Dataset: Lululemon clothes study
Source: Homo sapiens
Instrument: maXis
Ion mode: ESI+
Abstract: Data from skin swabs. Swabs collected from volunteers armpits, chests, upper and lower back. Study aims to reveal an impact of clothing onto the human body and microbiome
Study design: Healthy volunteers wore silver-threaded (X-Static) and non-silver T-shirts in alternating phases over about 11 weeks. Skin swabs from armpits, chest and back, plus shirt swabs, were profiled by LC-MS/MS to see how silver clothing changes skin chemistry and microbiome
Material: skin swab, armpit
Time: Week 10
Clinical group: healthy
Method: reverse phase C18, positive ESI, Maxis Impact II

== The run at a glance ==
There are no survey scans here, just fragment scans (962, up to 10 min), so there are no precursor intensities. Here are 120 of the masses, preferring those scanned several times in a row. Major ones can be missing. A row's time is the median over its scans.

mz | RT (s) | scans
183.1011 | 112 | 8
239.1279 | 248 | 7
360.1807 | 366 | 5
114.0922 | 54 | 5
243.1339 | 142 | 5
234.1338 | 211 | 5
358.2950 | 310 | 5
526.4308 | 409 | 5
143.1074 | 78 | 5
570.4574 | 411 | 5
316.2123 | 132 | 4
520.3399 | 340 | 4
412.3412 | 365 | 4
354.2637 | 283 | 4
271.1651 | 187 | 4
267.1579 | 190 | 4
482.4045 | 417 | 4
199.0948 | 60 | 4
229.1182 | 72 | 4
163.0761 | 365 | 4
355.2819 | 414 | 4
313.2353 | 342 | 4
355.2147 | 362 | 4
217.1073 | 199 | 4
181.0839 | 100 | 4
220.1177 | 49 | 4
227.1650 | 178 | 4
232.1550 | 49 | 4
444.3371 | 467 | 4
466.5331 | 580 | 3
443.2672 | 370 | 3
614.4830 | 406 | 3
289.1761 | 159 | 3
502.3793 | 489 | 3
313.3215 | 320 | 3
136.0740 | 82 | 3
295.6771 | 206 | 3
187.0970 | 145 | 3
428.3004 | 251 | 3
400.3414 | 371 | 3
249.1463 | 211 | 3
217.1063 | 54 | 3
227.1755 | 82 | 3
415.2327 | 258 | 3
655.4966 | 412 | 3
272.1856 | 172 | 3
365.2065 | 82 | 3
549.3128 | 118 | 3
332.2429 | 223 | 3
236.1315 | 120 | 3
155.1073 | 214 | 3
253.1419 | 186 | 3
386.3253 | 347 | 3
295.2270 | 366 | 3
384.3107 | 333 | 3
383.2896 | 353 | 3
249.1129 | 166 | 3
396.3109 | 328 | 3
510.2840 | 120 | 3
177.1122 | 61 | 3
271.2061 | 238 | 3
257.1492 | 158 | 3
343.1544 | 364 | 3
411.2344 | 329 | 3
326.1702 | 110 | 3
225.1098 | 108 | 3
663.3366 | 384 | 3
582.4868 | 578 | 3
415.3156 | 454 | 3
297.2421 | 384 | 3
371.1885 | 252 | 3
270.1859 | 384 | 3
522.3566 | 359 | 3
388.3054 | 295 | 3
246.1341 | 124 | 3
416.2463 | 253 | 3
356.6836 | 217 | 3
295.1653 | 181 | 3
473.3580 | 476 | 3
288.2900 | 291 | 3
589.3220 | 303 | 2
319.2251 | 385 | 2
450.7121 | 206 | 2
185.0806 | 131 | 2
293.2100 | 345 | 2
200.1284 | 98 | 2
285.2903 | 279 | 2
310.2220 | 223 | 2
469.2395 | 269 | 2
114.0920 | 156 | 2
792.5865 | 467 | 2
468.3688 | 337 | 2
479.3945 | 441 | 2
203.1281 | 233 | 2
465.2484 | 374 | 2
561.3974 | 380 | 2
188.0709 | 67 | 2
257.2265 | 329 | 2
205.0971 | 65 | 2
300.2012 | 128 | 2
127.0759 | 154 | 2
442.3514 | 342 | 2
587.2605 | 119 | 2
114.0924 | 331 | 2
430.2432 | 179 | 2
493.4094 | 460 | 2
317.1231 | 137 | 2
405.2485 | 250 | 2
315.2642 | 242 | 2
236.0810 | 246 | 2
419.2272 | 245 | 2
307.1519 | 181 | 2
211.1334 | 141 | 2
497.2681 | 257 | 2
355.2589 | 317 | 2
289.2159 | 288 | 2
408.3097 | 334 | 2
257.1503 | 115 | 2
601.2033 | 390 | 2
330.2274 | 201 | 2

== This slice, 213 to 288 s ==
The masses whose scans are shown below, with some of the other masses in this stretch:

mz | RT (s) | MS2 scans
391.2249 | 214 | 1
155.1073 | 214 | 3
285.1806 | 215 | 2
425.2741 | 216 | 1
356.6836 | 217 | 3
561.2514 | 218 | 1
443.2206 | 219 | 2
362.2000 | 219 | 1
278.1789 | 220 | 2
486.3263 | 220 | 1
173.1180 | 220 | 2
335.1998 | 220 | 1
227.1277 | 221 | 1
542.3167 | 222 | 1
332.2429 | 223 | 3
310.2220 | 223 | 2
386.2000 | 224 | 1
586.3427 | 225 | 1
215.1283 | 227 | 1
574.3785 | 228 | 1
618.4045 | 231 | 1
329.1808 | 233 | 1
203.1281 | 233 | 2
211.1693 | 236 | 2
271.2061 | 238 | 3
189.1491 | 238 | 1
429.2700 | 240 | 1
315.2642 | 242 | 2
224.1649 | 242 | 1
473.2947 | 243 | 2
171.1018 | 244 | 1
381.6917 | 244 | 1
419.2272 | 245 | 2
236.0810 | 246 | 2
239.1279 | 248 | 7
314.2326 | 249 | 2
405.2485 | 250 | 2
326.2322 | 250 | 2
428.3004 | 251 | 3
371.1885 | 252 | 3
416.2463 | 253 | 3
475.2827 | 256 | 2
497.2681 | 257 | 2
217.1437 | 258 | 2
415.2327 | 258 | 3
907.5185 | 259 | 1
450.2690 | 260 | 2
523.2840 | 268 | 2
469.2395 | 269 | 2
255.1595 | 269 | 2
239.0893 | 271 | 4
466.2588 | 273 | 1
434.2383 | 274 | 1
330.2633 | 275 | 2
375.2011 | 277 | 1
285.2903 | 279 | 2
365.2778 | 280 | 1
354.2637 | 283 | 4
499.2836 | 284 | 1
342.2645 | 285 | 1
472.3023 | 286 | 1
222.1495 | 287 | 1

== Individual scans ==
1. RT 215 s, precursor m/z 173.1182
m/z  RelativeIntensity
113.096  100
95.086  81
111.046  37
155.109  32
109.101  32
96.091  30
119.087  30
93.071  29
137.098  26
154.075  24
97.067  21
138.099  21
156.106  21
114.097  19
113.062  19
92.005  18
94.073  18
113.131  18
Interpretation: Tentative composition C9H17O3+.

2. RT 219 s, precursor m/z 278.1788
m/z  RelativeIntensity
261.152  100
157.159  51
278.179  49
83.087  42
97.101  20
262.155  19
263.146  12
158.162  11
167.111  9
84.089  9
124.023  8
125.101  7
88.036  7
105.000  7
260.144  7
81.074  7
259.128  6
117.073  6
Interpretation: Ion formula C13H28NO3S+; adduct and structure open. Confidence 0.94.
Peaks: 83.087 C6H11+; 97.101 C7H13+; 105.000 C3H5O2S+; 117.073 C6H13S+; 124.023 C6H6NS+; 157.159 C10H21O+; 261.152 C13H25O3S+ (loss of NH3); 278.179 precursor

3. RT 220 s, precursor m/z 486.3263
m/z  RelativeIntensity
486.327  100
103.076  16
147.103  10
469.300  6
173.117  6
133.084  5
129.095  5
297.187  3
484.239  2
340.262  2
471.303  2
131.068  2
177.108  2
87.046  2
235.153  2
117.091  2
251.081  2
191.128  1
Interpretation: Losses from the precursor: NH3 to 469.300. Low-mass fragments fit 87.046 C4H7O2+. Formula: undetermined. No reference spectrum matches.

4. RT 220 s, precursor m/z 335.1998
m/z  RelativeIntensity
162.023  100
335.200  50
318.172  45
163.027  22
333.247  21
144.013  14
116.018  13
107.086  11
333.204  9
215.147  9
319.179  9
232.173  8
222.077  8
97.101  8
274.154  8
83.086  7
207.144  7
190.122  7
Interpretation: Losses from the precursor: NH3 to 318.172. Candidate ion formulas, none certain: C15H31N2O4S+ 0.62. If right, neutral C15H30N2O4S, [M+H]+. Assuming C15H31N2O4S+: assigned ions: 318.172 C15H28NO4S+, 232.173 C12H26NOS+, 215.147 C12H23OS+, 207.144 C10H23O2S+, 190.122 C12H16NO+, 162.023 C5H8NO3S+, 144.013 C5H6NO2S+, 116.018 C4H6NOS+, 107.086 C8H11+, 97.101 C7H13+, 83.086 C6H11+. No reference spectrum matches.

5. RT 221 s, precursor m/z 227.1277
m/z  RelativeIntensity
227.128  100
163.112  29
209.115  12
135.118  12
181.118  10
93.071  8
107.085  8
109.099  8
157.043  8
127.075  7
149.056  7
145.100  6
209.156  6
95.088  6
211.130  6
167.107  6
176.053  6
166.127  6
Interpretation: Ion formula C12H19O4+; adduct and structure open.

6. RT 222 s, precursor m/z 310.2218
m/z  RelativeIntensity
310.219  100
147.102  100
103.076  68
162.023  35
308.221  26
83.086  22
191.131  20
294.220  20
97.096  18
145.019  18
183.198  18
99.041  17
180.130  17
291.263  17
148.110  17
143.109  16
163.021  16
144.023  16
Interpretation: Low-mass fragments fit 83.086 C6H11+. Formula: undetermined. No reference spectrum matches.

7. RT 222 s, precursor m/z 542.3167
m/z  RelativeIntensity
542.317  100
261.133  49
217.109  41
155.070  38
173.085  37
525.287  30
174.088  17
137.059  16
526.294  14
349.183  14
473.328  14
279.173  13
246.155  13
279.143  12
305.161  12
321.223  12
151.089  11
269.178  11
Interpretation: Tentative composition C24H48NO12+. Confidence 0.60.
Peaks: 137.059 C8H9O2+; 155.070 C8H11O3+; 261.133 C12H21O6+; 279.143 C12H23O7+; 279.173 C20H23O+; 305.161 C14H25O7+; 349.183 C16H29O8+; 525.287 C24H45O12+ (loss of NH3); 542.317 precursor

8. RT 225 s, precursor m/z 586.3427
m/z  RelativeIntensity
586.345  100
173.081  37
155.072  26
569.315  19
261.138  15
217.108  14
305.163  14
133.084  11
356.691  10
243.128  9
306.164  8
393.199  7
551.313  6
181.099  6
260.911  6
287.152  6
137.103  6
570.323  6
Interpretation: Tentative composition C26H52NO13+. Confidence 0.58.
Peaks: 155.072 C8H11O3+; 173.081 C8H13O4+; 181.099 C14H13+; 217.108 C10H17O5+; 551.313 C26H47O12+ (loss of H2O + NH3); 569.315 C26H49O13+ (loss of NH3); 586.345 precursor
Chance of each structure: NCCOCCOCCOCCOCCOCCOCCOCCOCCOCCOC(=O)CCCCC(=O)O as [M+H]+ (0.09); C=COCCOCCOCCOCCOCCOCCOCCOCCOCCOC(=O)CCCCC(=O)O as [M+NH4]+ (0.04); none of these (0.87)

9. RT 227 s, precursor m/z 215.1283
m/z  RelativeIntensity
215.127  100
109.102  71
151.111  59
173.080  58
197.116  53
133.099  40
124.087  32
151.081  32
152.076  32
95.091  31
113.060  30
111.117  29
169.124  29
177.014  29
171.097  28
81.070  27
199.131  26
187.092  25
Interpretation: Ion formula C11H19O4+; adduct and structure open. Confidence 0.96.
Peaks: 81.070 C6H9+; 109.102 C8H13+; 111.117 C8H15+; 113.060 C6H9O2+; 151.111 C10H15O+ (loss of CH2O2 + H2O); 169.124 C10H17O2+ (loss of CH2O2); 173.080 C8H13O4+ (loss of C3H6); 197.116 C11H17O3+ (loss of H2O); 215.127 precursor

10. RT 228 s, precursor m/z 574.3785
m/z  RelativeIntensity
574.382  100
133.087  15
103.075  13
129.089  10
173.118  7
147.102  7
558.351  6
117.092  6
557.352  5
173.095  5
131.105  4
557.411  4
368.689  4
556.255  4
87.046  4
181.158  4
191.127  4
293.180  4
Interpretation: Losses from the precursor: NH3 to 557.352. Candidate ion formulas, none certain: C26H56NO12+ 0.22; C32H52N3O6+ 0.14. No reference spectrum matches.

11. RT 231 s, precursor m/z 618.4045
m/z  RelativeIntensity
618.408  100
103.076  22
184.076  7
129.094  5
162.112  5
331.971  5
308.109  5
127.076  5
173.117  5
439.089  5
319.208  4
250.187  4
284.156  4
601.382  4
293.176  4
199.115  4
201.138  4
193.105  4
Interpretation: Losses from the precursor: NH3 to 601.382. Formula: undetermined. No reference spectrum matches.

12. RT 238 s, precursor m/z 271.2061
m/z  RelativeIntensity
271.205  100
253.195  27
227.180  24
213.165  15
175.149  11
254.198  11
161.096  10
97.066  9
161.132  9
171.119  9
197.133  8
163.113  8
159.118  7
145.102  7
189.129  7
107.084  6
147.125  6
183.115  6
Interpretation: Ion formula C19H27O+; adduct and structure open. Confidence 0.99.
Peaks: 97.066 C6H9O+; 107.084 C8H11+; 145.102 C11H13+; 159.118 C12H15+; 161.096 C11H13O+; 161.132 C12H17+; 163.113 C11H15O+; 171.119 C13H15+; 175.149 C13H19+ (loss of C6H8O); 183.115 C14H15+ (loss of C5H12O); 189.129 C13H17O+ (loss of C6H10); 197.133 C15H17+ (loss of C4H10O); 213.165 C16H21+ (loss of C3H6O); 227.180 C17H23+ (loss of C2H4O); 253.195 C19H25+ (loss of H2O); 271.205 precursor

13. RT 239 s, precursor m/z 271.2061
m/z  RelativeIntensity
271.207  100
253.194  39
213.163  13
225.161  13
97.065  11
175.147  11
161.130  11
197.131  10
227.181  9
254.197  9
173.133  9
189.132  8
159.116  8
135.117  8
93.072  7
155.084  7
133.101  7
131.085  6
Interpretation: Ion formula C19H27O+; adduct and structure open. Confidence 0.96.
Peaks: 97.065 C6H9O+; 131.085 C10H11+; 133.101 C10H13+; 135.117 C10H15+; 159.116 C12H15+; 173.133 C13H17+ (loss of C6H10O); 175.147 C13H19+ (loss of C6H8O); 197.131 C15H17+ (loss of C4H10O); 213.163 C16H21+ (loss of C3H6O); 227.181 C17H23+ (loss of C2H4O); 253.194 C19H25+ (loss of H2O); 271.207 precursor

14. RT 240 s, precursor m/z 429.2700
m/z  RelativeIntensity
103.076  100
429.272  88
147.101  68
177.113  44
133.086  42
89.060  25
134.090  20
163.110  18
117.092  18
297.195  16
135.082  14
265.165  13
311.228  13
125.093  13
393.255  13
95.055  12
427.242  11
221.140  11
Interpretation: Ion formula C19H41O10+; adduct and structure open. Confidence 0.92.
Peaks: 89.060 C4H9O2+; 103.076 C5H11O2+; 117.092 C6H13O2+; 133.086 C6H13O3+; 135.082 C9H11O+; 147.101 C7H15O3+; 177.113 C8H17O4+; 221.140 C10H21O5+; 265.165 C12H25O6+; 429.272 precursor

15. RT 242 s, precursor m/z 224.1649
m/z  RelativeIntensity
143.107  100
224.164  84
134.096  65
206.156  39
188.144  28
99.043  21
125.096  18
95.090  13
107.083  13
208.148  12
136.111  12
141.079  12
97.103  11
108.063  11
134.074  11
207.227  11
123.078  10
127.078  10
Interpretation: Tentative composition C13H22NO2+. Confidence 0.82.
Peaks: 97.103 C7H13+; 99.043 C5H7O2+; 125.096 C8H13O+ (loss of C5H9NO); 134.096 C9H12N+ (loss of C4H10O2); 136.111 C9H14N+ (loss of C4H8O2); 143.107 C8H15O2+ (loss of C5H7N); 188.144 C13H18N+ (loss of 2 H2O); 206.156 C13H20NO+ (loss of H2O); 224.164 precursor

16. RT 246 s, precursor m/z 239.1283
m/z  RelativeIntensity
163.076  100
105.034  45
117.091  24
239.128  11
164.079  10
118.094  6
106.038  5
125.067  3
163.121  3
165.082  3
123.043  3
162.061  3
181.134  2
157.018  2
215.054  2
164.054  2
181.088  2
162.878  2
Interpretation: Ion C13H19O4+, likely [M+H]+ of C13H18O4; structure open. Confidence 0.96.
Peaks: 105.034 C7H5O+; 117.091 C6H13O2+; 163.076 C10H11O2+ (loss of C3H8O2); 239.128 precursor

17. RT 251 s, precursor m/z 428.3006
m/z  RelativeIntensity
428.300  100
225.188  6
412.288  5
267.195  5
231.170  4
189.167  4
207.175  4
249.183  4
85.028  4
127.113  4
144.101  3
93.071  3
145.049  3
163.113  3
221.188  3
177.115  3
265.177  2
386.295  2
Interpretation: Lipid: CAR 16:2;O2 (C23H41NO6, [M+H]+). The places of the oxygens and of any double bond are not determined.
Peaks: 85.028 C4H5O2+; 93.071 C7H9+; 127.113 C8H15O+; 144.101 C7H14NO2+; 145.049 C6H9O4+; 163.113 C11H15O+; 207.175 C14H23O+; 221.188 C15H25O+; 225.188 C14H25O2+; 249.183 C16H25O2+; 267.195 C16H27O3+; 386.295 C21H40NO5+ (loss of C2H2O); 428.300 precursor

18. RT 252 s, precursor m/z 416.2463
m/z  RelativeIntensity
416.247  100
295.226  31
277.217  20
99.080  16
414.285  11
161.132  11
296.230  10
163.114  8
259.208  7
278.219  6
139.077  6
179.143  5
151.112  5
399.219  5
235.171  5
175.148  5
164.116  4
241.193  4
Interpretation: Ion C21H38NO5S+, likely [M+H]+ of C21H37NO5S; structure open. Confidence 0.92.
Peaks: 99.080 C6H11O+; 139.077 C8H11O2+; 151.112 C10H15O+; 161.132 C12H17+; 163.114 C8H19OS+; 175.148 C13H19+; 179.143 C12H19O+; 241.193 C18H25+; 295.226 C18H31O3+; 399.219 C21H35O5S+ (loss of NH3); 416.247 precursor

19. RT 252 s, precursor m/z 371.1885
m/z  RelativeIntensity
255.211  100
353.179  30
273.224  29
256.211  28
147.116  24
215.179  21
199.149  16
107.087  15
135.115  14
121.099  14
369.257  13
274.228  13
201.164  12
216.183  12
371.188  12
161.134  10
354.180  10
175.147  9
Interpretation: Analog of dehydroepiandrosterone sulfate (CC12CCC3C(CC=C4CC(OS(=O)(=O)O)CCC43C)C1CCC2=O); mass difference +2.0157, +H2. (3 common, 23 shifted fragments) Formula C19H30O5S, [M+H]+. The scaffold is a hypothesis.
Peaks: 107.087 C8H11+; 121.099 C9H13+; 135.115 C10H15+; 147.116 C11H15+; 175.147 C13H19+; 199.149 C15H19+; 201.164 C15H21+; 215.179 C16H23+; 273.224 C19H29O+ (loss of H2O4S); 353.179 C19H29O4S+ (loss of H2O); 371.188 precursor

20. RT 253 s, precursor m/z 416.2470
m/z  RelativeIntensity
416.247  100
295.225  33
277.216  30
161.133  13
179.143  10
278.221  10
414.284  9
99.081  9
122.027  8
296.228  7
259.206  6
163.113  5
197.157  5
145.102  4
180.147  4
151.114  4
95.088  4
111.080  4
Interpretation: Ion C21H38NO5S+, likely [M+H]+ of C21H37NO5S; structure open. Confidence 0.93.
Peaks: 99.081 C6H11O+; 111.080 C7H11O+; 122.027 C3H8NO2S+; 145.102 C11H13+; 151.114 C10H15O+; 161.133 C12H17+; 163.113 C11H15O+; 179.143 C12H19O+; 277.216 C18H29O2+; 295.225 C18H31O3+; 416.247 precursor

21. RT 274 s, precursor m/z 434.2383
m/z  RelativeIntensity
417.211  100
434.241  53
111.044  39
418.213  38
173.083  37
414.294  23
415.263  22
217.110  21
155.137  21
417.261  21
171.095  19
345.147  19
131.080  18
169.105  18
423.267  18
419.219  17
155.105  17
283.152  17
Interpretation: Losses from the precursor: NH3 to 417.211. Low-mass fragments fit 131.080 C5H11N2O2+. Candidate ion formulas, none certain: C19H37N3O6P+ 0.19. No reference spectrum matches.

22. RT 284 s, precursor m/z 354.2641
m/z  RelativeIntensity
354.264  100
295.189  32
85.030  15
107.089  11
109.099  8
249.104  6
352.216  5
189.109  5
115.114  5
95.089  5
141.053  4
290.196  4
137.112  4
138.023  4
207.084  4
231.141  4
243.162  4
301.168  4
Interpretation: Tentative composition C20H36NO4+.

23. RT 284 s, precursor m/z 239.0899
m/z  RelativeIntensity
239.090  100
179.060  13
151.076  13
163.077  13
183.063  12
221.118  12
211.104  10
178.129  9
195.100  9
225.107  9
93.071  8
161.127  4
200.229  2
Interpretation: Losses from the precursor: CO2 to 195.100. Low-mass fragments fit 93.071 C7H9+. Formula: undetermined. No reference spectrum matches.

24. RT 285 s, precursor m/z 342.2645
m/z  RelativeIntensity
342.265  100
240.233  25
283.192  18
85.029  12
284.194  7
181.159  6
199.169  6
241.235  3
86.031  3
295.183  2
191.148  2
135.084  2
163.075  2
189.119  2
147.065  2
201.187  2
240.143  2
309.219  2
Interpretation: acylcarnitine; CAR 12:1; C19H35NO4; [M+H]+. The chain is known only by its carbons and double bonds.
Peaks: 85.029 C4H5O2+; 147.065 C6H11O4+; 163.075 C10H11O2+; 181.159 C12H21O+; 199.169 C12H23O2+; 201.187 C12H25O2+; 240.233 C15H30NO+; 283.192 C16H27O4+ (loss of C3H9N); 342.265 precursor

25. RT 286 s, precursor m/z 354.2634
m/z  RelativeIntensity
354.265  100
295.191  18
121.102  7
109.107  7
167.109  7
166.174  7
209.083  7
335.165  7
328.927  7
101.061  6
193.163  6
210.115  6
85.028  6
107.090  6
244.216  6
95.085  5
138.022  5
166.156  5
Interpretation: Tentative composition C20H36NO4+.

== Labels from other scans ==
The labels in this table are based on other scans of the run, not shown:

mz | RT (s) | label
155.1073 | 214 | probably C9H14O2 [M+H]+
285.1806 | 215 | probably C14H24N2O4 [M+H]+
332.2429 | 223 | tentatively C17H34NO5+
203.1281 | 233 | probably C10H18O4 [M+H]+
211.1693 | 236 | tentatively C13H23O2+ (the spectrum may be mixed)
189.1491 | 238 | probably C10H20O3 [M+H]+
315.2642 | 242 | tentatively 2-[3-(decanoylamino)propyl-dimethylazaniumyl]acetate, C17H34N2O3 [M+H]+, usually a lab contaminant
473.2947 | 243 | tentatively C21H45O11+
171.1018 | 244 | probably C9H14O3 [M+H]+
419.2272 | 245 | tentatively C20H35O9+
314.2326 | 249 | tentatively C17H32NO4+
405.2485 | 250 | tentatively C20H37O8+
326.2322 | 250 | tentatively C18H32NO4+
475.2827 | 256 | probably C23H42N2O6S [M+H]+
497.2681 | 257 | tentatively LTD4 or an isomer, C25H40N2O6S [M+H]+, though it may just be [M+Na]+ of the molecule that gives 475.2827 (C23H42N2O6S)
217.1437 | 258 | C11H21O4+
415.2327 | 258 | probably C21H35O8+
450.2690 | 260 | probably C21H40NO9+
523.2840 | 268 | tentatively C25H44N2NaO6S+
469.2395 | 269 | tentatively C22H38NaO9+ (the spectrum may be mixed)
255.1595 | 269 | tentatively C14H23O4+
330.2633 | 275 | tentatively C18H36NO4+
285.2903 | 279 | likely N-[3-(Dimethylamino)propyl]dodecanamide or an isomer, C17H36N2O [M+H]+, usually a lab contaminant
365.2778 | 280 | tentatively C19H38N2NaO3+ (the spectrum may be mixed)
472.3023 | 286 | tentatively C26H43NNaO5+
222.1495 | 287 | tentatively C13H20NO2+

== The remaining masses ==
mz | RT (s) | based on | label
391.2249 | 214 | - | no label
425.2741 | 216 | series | probably an ethoxylated polymer, one of a series 44.026 Da apart in neutral mass
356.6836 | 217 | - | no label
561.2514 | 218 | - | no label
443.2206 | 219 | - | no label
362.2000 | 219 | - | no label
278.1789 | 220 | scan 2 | C13H28NO3S+
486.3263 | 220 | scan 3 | no label
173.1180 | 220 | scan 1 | tentatively C9H17O3+
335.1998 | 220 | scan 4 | no label
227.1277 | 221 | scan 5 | probably C12H19O4+
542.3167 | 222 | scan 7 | tentatively C24H48NO12+
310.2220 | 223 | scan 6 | no label
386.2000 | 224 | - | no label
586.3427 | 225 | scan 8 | tentatively C26H52NO13+
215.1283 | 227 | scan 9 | C11H19O4+
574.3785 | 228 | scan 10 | no label
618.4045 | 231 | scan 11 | no label
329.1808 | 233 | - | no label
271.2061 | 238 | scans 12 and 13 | C19H27O+
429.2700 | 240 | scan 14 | C19H41O10+
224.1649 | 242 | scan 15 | tentatively C13H22NO2+
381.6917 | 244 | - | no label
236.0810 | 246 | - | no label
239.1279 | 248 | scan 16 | probably C13H18O4 [M+H]+
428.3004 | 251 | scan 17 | CAR 16:2;O2, C23H41NO6 [M+H]+
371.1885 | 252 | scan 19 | probably C19H30O5S [M+H]+
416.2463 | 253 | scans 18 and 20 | probably C21H37NO5S [M+H]+
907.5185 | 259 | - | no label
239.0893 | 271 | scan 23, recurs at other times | no label (perhaps background, or a peak's tail)
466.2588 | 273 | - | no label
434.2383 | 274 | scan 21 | no label
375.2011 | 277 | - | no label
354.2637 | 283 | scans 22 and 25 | tentatively C20H36NO4+
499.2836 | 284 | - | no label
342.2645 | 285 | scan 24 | CAR 12:1, C19H35NO4 [M+H]+